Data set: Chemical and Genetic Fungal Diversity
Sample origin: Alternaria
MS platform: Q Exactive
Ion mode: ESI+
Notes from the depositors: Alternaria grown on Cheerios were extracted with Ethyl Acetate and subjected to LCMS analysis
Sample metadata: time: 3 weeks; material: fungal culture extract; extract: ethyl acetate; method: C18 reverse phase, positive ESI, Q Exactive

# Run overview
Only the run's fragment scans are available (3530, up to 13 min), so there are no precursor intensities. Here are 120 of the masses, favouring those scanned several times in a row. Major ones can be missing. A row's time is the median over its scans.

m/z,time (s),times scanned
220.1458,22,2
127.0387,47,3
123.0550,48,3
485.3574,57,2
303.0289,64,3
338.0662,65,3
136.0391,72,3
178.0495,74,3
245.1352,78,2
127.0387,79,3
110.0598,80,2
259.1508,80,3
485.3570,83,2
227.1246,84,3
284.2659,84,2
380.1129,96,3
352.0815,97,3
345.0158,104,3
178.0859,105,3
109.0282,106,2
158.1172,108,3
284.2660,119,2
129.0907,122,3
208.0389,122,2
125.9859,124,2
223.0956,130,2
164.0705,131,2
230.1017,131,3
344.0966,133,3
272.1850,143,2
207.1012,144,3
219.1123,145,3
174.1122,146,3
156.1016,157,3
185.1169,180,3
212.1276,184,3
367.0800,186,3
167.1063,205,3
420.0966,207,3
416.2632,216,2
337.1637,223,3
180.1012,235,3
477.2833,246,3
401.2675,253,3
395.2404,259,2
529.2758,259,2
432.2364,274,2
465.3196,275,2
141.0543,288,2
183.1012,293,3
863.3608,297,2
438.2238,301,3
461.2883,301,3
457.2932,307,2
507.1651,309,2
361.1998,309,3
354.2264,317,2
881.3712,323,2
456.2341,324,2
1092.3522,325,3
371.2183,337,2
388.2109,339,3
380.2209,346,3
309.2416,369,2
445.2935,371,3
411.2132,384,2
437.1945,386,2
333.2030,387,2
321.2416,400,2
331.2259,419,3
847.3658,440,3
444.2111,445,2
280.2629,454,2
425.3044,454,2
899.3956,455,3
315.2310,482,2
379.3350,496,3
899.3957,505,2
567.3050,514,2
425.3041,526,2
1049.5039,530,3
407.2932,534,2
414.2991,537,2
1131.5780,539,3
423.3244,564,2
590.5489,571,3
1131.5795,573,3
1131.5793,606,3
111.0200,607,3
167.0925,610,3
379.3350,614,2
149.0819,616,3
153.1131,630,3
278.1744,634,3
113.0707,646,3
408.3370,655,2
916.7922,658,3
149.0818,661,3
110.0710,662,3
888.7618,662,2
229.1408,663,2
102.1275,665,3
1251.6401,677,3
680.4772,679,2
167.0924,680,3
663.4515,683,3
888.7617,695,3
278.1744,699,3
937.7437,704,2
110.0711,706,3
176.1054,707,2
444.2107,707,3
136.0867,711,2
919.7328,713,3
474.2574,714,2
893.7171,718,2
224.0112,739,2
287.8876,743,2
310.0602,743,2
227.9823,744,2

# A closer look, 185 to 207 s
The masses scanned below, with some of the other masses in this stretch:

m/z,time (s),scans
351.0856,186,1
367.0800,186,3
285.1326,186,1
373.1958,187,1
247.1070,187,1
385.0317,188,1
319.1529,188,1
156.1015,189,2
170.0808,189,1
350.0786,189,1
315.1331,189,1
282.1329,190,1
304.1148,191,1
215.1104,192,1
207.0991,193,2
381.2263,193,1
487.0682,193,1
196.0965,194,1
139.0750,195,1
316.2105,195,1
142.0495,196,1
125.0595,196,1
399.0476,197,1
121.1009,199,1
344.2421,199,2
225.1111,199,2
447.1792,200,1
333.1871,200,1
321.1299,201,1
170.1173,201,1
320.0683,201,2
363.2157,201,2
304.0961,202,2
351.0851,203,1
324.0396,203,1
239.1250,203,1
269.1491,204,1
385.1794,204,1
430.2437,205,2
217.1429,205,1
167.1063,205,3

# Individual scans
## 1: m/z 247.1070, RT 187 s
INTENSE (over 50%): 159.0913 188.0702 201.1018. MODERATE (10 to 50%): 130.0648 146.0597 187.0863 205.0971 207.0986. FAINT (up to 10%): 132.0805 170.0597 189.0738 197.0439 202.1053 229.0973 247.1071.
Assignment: [M+H]+ of N-Acetyltryptophan (C13H14N2O3); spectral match. CC(O)=NC(Cc1c[nH]c2ccccc12)C(=O)O.
Assigned peaks:
  m/z 130.0648 C9H8N+ indolylmethyl (quinolinium)
  m/z 132.0805 C9H10N+ (piece *Cc1c[nH]c2ccccc12)
  m/z 146.0597 C9H8NO+
  m/z 159.0913 C10H11N2+ tryptophan immonium
  m/z 170.0597 C11H8NO+
  m/z 187.0863 C11H11N2O+
  m/z 188.0702 C11H10NO2+ (piece *C(Cc1c[nH]c2ccccc12)C(=O)O)
  m/z 201.1018 C12H13N2O+
  m/z 205.0971 C11H13N2O2+
  m/z 229.0973 C13H13N2O2+
  m/z 247.1071 precursor

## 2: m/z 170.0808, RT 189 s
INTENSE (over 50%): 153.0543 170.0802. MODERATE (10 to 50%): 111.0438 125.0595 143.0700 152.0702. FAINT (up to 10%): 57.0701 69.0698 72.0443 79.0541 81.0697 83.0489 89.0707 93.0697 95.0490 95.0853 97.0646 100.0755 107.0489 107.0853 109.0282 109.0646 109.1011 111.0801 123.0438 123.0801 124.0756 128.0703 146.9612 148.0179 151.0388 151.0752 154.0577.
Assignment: Composition C8H12NO3+; not identified further. (p = 0.97).
Assigned peaks:
  m/z 57.0701 C4H9+
  m/z 69.0698 C5H9+
  m/z 72.0443 C3H6NO+
  m/z 79.0541 C6H7+
  m/z 81.0697 C6H9+
  m/z 83.0489 C5H7O+
  m/z 93.0697 C7H9+
  m/z 95.0490 C6H7O+
  m/z 95.0853 C7H11+
  m/z 97.0646 C6H9O+
  m/z 100.0755 C5H10NO+
  m/z 107.0489 C7H7O+
  m/z 109.0282 C6H5O2+
  m/z 109.0646 C7H9O+
  m/z 111.0438 C6H7O2+
  m/z 111.0801 C7H11O+
  m/z 123.0438 C7H7O2+
  m/z 124.0756 C7H10NO+
  m/z 125.0595 C7H9O2+
  m/z 128.0703 C6H10NO2+
  m/z 143.0700 C7H11O3+
  m/z 152.0702 C8H10NO2+
  m/z 153.0543 C8H9O3+
  m/z 170.0802 precursor

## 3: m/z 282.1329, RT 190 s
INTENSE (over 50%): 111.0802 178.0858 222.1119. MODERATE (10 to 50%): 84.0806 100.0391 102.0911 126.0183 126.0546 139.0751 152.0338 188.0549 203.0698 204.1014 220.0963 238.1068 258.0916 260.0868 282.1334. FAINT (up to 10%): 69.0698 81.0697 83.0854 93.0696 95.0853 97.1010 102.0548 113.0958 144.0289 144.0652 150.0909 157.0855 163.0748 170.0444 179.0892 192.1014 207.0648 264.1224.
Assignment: Likely formula C14H19NO5 ([M+H]+, ion C14H20NO5+). (p = 0.94).
Assigned peaks:
  m/z 69.0698 C5H9+
  m/z 81.0697 C6H9+
  m/z 83.0854 C6H11+
  m/z 84.0806 C5H10N+
  m/z 93.0696 C7H9+
  m/z 95.0853 C7H11+
  m/z 97.1010 C7H13+
  m/z 100.0391 C4H6NO2+
  m/z 102.0548 C4H8NO2+
  m/z 102.0911 C5H12NO+
  m/z 111.0802 C7H11O+
  m/z 113.0958 C7H13O+
  m/z 126.0183 C5H4NO3+
  m/z 126.0546 C6H8NO2+
  m/z 139.0751 C8H11O2+
  m/z 144.0289 C5H6NO4+
  m/z 144.0652 C6H10NO3+
  m/z 150.0909 C9H12NO+
  m/z 152.0338 C7H6NO3+
  m/z 157.0855 C8H13O3+
  m/z 163.0748 C10H11O2+
  m/z 170.0444 C7H8NO4+
  m/z 178.0858 C10H12NO2+
  m/z 188.0549 C7H10NO5+
  m/z 192.1014 C11H14NO2+
  m/z 203.0698 C12H11O3+
  m/z 204.1014 C12H14NO2+
  m/z 207.0648 C11H11O4+
  m/z 220.0963 C12H14NO3+
  m/z 222.1119 C12H16NO3+
  m/z 238.1068 C12H16NO4+
  m/z 264.1224 C14H18NO4+
  m/z 282.1334 precursor

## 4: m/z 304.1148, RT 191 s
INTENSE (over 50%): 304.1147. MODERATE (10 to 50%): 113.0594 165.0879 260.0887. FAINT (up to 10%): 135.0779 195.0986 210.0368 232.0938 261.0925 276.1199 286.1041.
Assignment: Elutes with scan 3, and together they fit one molecule, C14H19NO5, as [M+H]+ there and [M+Na]+ here. So this ion is probably C14H19NNaO5+.
Assigned peaks:
  m/z 113.0594 C6H9O2+
  m/z 135.0779 C7H12NaO+
  m/z 165.0879 C8H14NaO2+
  m/z 195.0986 C9H16NaO3+
  m/z 210.0368 C7H9NNaO5+
  m/z 232.0938 C11H15NNaO3+
  m/z 260.0887 C12H15NNaO4+
  m/z 276.1199 C13H19NNaO4+
  m/z 286.1041 C14H17NNaO4+
  m/z 304.1147 precursor

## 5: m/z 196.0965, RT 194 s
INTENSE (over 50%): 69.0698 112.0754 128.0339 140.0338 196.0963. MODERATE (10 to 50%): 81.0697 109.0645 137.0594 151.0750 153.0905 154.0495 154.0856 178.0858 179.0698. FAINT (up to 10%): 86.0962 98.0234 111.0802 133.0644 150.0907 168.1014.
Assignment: Composition C10H14NO3+; not identified further. (p = 0.99).
Assigned peaks:
  m/z 69.0698 C5H9+
  m/z 81.0697 C6H9+
  m/z 98.0234 C4H4NO2+
  m/z 109.0645 C7H9O+
  m/z 111.0802 C7H11O+
  m/z 112.0754 C6H10NO+
  m/z 128.0339 C5H6NO3+
  m/z 133.0644 C9H9O+
  m/z 137.0594 C8H9O2+
  m/z 140.0338 C6H6NO3+
  m/z 150.0907 C9H12NO+
  m/z 151.0750 C9H11O2+
  m/z 153.0905 C9H13O2+
  m/z 154.0495 C7H8NO3+
  m/z 154.0856 C8H12NO2+
  m/z 168.1014 C9H14NO2+
  m/z 178.0858 C10H12NO2+
  m/z 179.0698 C10H11O3+
  m/z 196.0963 precursor

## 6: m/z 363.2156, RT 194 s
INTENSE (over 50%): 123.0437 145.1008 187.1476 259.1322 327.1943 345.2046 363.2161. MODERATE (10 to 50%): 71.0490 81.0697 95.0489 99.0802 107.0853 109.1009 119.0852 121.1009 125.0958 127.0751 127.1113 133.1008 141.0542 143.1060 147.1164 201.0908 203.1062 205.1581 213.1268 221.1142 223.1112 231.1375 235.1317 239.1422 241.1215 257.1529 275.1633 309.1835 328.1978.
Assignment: Composition C21H31O5+; not identified further. (p = 1.00).
Assigned peaks:
  m/z 71.0490 C4H7O+
  m/z 81.0697 C6H9+
  m/z 95.0489 C6H7O+
  m/z 99.0802 C6H11O+
  m/z 107.0853 C8H11+
  m/z 109.1009 C8H13+
  m/z 119.0852 C9H11+
  m/z 121.1009 C9H13+
  m/z 123.0437 C7H7O2+
  m/z 125.0958 C8H13O+
  m/z 127.0751 C7H11O2+
  m/z 127.1113 C8H15O+
  m/z 133.1008 C10H13+
  m/z 141.0542 C7H9O3+
  m/z 143.1060 C8H15O2+
  m/z 145.1008 C11H13+
  m/z 147.1164 C11H15+
  m/z 187.1476 C14H19+
  m/z 201.0908 C13H13O2+
  m/z 203.1062 C13H15O2+
  m/z 205.1581 C14H21O+
  m/z 213.1268 C15H17O+
  m/z 231.1375 C15H19O2+
  m/z 235.1317 C14H19O3+
  m/z 257.1529 C17H21O2+
  m/z 259.1322 C16H19O3+
  m/z 275.1633 C17H23O3+
  m/z 309.1835 C21H25O2+
  m/z 327.1943 C21H27O3+
  m/z 345.2046 C21H29O4+
  m/z 363.2161 precursor

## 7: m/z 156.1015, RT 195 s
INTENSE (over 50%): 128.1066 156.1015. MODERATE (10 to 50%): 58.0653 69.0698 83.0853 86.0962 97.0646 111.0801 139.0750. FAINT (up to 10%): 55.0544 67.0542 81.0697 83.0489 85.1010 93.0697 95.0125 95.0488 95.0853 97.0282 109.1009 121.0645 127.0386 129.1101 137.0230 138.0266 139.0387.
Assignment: C8H13NO2, [M+H]+: Bemegride or an isomer (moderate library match). CCC1(C)CC(=O)NC(=O)C1.
Assigned peaks:
  m/z 55.0544 C4H7+
  m/z 67.0542 C5H7+
  m/z 69.0698 C5H9+
  m/z 83.0853 C6H11+
  m/z 85.1010 C6H13+
  m/z 86.0962 C5H12N+
  m/z 93.0697 C7H9+
  m/z 97.0646 C6H9O+
  m/z 111.0801 C7H11O+
  m/z 128.1066 C7H14NO+
  m/z 139.0750 C8H11O2+
  m/z 156.1015 precursor

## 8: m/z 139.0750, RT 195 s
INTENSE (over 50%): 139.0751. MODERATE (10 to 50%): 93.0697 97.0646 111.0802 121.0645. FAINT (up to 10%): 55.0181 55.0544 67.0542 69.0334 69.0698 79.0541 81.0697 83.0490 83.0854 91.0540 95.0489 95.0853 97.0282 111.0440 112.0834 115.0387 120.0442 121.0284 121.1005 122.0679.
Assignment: Composition C8H11O2+; not identified further. (p = 1.00).
Assigned peaks:
  m/z 55.0181 C3H3O+
  m/z 55.0544 C4H7+
  m/z 67.0542 C5H7+
  m/z 69.0334 C4H5O+
  m/z 69.0698 C5H9+
  m/z 79.0541 C6H7+
  m/z 81.0697 C6H9+
  m/z 83.0490 C5H7O+
  m/z 83.0854 C6H11+
  m/z 91.0540 C7H7+
  m/z 93.0697 C7H9+
  m/z 95.0489 C6H7O+
  m/z 95.0853 C7H11+
  m/z 97.0282 C5H5O2+
  m/z 97.0646 C6H9O+
  m/z 111.0440 C6H7O2+
  m/z 111.0802 C7H11O+
  m/z 121.0645 C8H9O+
  m/z 139.0751 precursor

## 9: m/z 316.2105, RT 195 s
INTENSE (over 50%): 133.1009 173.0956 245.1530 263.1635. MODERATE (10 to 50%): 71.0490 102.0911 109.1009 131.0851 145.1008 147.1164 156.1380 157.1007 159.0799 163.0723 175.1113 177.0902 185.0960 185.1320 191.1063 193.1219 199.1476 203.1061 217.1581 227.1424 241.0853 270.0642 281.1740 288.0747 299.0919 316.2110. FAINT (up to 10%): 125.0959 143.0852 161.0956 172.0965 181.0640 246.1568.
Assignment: Likely formula C16H26O5 ([M+NH4]+, ion C16H30NO5+). (p = 0.98).
Assigned peaks:
  m/z 71.0490 C4H7O+
  m/z 109.1009 C8H13+
  m/z 125.0959 C8H13O+
  m/z 131.0851 C10H11+
  m/z 133.1009 C10H13+
  m/z 143.0852 C11H11+
  m/z 145.1008 C11H13+
  m/z 147.1164 C11H15+
  m/z 156.1380 C9H18NO+
  m/z 157.1007 C12H13+
  m/z 159.0799 C11H11O+
  m/z 161.0956 C11H13O+
  m/z 172.0965 C8H14NO3+
  m/z 173.0956 C12H13O+
  m/z 185.0960 C13H13O+
  m/z 185.1320 C14H17+
  m/z 199.1476 C15H19+
  m/z 203.1061 C13H15O2+
  m/z 217.1581 C15H21O+
  m/z 227.1424 C16H19O+
  m/z 245.1530 C16H21O2+
  m/z 263.1635 C16H23O3+
  m/z 281.1740 C16H25O4+
  m/z 316.2110 precursor

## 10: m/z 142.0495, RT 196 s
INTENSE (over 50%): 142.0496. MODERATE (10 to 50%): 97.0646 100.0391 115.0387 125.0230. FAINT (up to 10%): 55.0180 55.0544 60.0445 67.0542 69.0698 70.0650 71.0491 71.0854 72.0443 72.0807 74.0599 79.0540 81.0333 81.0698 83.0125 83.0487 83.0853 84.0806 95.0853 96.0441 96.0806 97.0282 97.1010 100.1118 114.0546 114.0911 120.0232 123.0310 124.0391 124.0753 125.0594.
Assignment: Composition C6H8NO3+; not identified further. (p = 0.99).
Assigned peaks:
  m/z 55.0180 C3H3O+
  m/z 55.0544 C4H7+
  m/z 60.0445 C2H6NO+
  m/z 67.0542 C5H7+
  m/z 70.0650 C4H8N+
  m/z 71.0491 C4H7O+
  m/z 72.0443 C3H6NO+
  m/z 81.0333 C5H5O+
  m/z 83.0125 C4H3O2+
  m/z 83.0487 C5H7O+
  m/z 96.0441 C5H6NO+
  m/z 97.0282 C5H5O2+
  m/z 100.0391 C4H6NO2+
  m/z 114.0546 C5H8NO2+
  m/z 115.0387 C5H7O3+
  m/z 124.0391 C6H6NO2+
  m/z 125.0230 C6H5O3+
  m/z 142.0496 precursor

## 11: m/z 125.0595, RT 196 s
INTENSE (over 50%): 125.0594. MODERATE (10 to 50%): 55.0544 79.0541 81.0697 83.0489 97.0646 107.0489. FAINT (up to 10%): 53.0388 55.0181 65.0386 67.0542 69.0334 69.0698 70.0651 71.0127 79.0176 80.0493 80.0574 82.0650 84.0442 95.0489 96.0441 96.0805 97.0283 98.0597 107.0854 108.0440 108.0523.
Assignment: Composition C7H9O2+; not identified further. (p = 1.00).
Assigned peaks:
  m/z 53.0388 C4H5+
  m/z 55.0181 C3H3O+
  m/z 55.0544 C4H7+
  m/z 65.0386 C5H5+
  m/z 67.0542 C5H7+
  m/z 69.0334 C4H5O+
  m/z 69.0698 C5H9+
  m/z 71.0127 C3H3O2+
  m/z 79.0176 C5H3O+
  m/z 79.0541 C6H7+
  m/z 81.0697 C6H9+
  m/z 83.0489 C5H7O+
  m/z 95.0489 C6H7O+
  m/z 97.0283 C5H5O2+
  m/z 97.0646 C6H9O+
  m/z 107.0489 C7H7O+
  m/z 125.0594 precursor

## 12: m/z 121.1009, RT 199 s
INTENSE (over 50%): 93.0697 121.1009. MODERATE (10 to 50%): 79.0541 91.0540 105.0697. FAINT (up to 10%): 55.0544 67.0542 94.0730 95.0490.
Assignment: Composition C9H13+; not identified further. (p = 1.00).
Assigned peaks:
  m/z 55.0544 C4H7+
  m/z 67.0542 C5H7+
  m/z 79.0541 C6H7+
  m/z 91.0540 C7H7+
  m/z 93.0697 C7H9+
  m/z 105.0697 C8H9+
  m/z 121.1009 precursor
Chance of each structure for C9H14O [M+H-H2O]+:
  6% cyclonona-2,6-dien-1-ol, OC1C=CCCC=CCC1
  3% nona-3,5,7-trien-2-ol, CC=CC=CC=CC(C)O
  91% none of these

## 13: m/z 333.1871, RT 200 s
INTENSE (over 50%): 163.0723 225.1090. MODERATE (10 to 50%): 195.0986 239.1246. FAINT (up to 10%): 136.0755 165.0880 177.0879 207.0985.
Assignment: Likely formula C12H24N6O5 ([M+H]+, ion C12H25N6O5+). (p = 0.98).
Assigned peaks:
  m/z 136.0755 C8H10NO+
  m/z 163.0723 C6H7N6+
  m/z 165.0880 C6H9N6+
  m/z 177.0879 C7H9N6+
  m/z 239.1246 C9H15N6O2+
Chance of each structure for C12H24N6O5 [M+H]+:
  47% COCN(COC)c1nc(NCO)nc(N(COC)COC)n1
  30% COCNc1nc(N(CO)COC)nc(N(COC)COC)n1
  23% none of these

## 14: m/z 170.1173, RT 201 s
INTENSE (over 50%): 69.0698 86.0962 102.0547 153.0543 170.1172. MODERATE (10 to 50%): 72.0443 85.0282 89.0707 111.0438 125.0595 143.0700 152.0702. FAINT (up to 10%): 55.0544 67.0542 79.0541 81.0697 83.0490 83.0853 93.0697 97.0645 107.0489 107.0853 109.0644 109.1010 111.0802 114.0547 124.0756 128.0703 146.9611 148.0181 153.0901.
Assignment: Composition C9H16NO2+; not identified further. (p = 0.99).
Assigned peaks:
  m/z 55.0544 C4H7+
  m/z 67.0542 C5H7+
  m/z 69.0698 C5H9+
  m/z 72.0443 C3H6NO+
  m/z 79.0541 C6H7+
  m/z 81.0697 C6H9+
  m/z 83.0490 C5H7O+
  m/z 83.0853 C6H11+
  m/z 85.0282 C4H5O2+
  m/z 86.0962 C5H12N+
  m/z 93.0697 C7H9+
  m/z 97.0645 C6H9O+
  m/z 102.0547 C4H8NO2+
  m/z 107.0489 C7H7O+
  m/z 107.0853 C8H11+
  m/z 109.0644 C7H9O+
  m/z 109.1010 C8H13+
  m/z 111.0438 C6H7O2+
  m/z 111.0802 C7H11O+
  m/z 114.0547 C5H8NO2+
  m/z 124.0756 C7H10NO+
  m/z 125.0595 C7H9O2+
  m/z 128.0703 C6H10NO2+
  m/z 153.0901 C9H13O2+
  m/z 170.1172 precursor

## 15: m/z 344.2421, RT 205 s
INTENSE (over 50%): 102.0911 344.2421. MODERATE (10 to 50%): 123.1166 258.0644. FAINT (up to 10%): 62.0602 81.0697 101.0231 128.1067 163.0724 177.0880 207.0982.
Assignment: Likely formula C18H33NO5 ([M+H]+, ion C18H34NO5+). (p = 0.95).
Assigned peaks:
  m/z 62.0602 C2H8NO+
  m/z 81.0697 C6H9+
  m/z 101.0231 C4H5O3+
  m/z 102.0911 C5H12NO+
  m/z 123.1166 C9H15+
  m/z 128.1067 C7H14NO+
  m/z 344.2421 precursor
Chance of each structure for C18H33NO5 [M+H]+:
  7% CCCOC(=O)CCC(=O)OC1CC(C)(C)N(CCO)C(C)(C)C1 (in silico)
  4% CC(C)OC(=O)CCC(=O)OC1CC(C)(C)N(CCO)C(C)(C)C1 (in silico)
  89% none of these

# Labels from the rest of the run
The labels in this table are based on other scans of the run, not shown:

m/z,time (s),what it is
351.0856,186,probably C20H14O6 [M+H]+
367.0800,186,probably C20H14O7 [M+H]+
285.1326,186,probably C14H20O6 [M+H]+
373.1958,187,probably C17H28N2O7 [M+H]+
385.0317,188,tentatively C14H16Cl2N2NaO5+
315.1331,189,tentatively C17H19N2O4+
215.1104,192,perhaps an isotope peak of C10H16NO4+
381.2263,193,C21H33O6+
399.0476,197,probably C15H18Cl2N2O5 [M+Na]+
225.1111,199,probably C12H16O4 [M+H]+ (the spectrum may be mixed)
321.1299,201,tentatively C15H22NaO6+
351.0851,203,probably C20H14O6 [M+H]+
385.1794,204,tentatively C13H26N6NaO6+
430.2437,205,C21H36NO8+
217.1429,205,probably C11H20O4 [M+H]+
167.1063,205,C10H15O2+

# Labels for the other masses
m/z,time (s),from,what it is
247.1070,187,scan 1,"putatively N-Acetyltryptophan, C13H14N2O3 [M+H]+"
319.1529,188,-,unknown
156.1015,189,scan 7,"tentatively Bemegride or an isomer, C8H13NO2 [M+H]+"
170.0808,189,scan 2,C8H12NO3+
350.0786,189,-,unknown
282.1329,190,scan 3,probably C14H19NO5 [M+H]+
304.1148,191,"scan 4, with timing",probably [M+Na]+ of the molecule that gives 282.1329 (C14H19NO5)
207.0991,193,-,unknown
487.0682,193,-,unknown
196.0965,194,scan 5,C10H14NO3+
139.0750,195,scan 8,C8H11O2+
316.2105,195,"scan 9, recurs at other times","probably C16H26O5 [M+NH4]+ (perhaps background, or a peak's tail)"
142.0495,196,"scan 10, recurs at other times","C6H8NO3+ (perhaps background, or a peak's tail)"
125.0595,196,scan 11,C7H9O2+
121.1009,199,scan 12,C9H13+
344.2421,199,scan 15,probably C18H33NO5 [M+H]+
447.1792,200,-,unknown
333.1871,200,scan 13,probably C12H24N6O5 [M+H]+
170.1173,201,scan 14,C9H16NO2+
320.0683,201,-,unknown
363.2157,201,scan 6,C21H31O5+
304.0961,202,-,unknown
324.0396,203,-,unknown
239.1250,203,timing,probably [M+Na]+ of the molecule that gives 217.1429 (C11H20O4)
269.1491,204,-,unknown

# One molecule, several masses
- At 190 s, 2 masses probably come from one molecule, C14H19NO5: 282.1329 [M+H]+ and 304.1148 [M+Na]+.
- At 205 s, 2 masses probably come from one molecule, C11H20O4: 217.1429 [M+H]+ and 239.1250 [M+Na]+.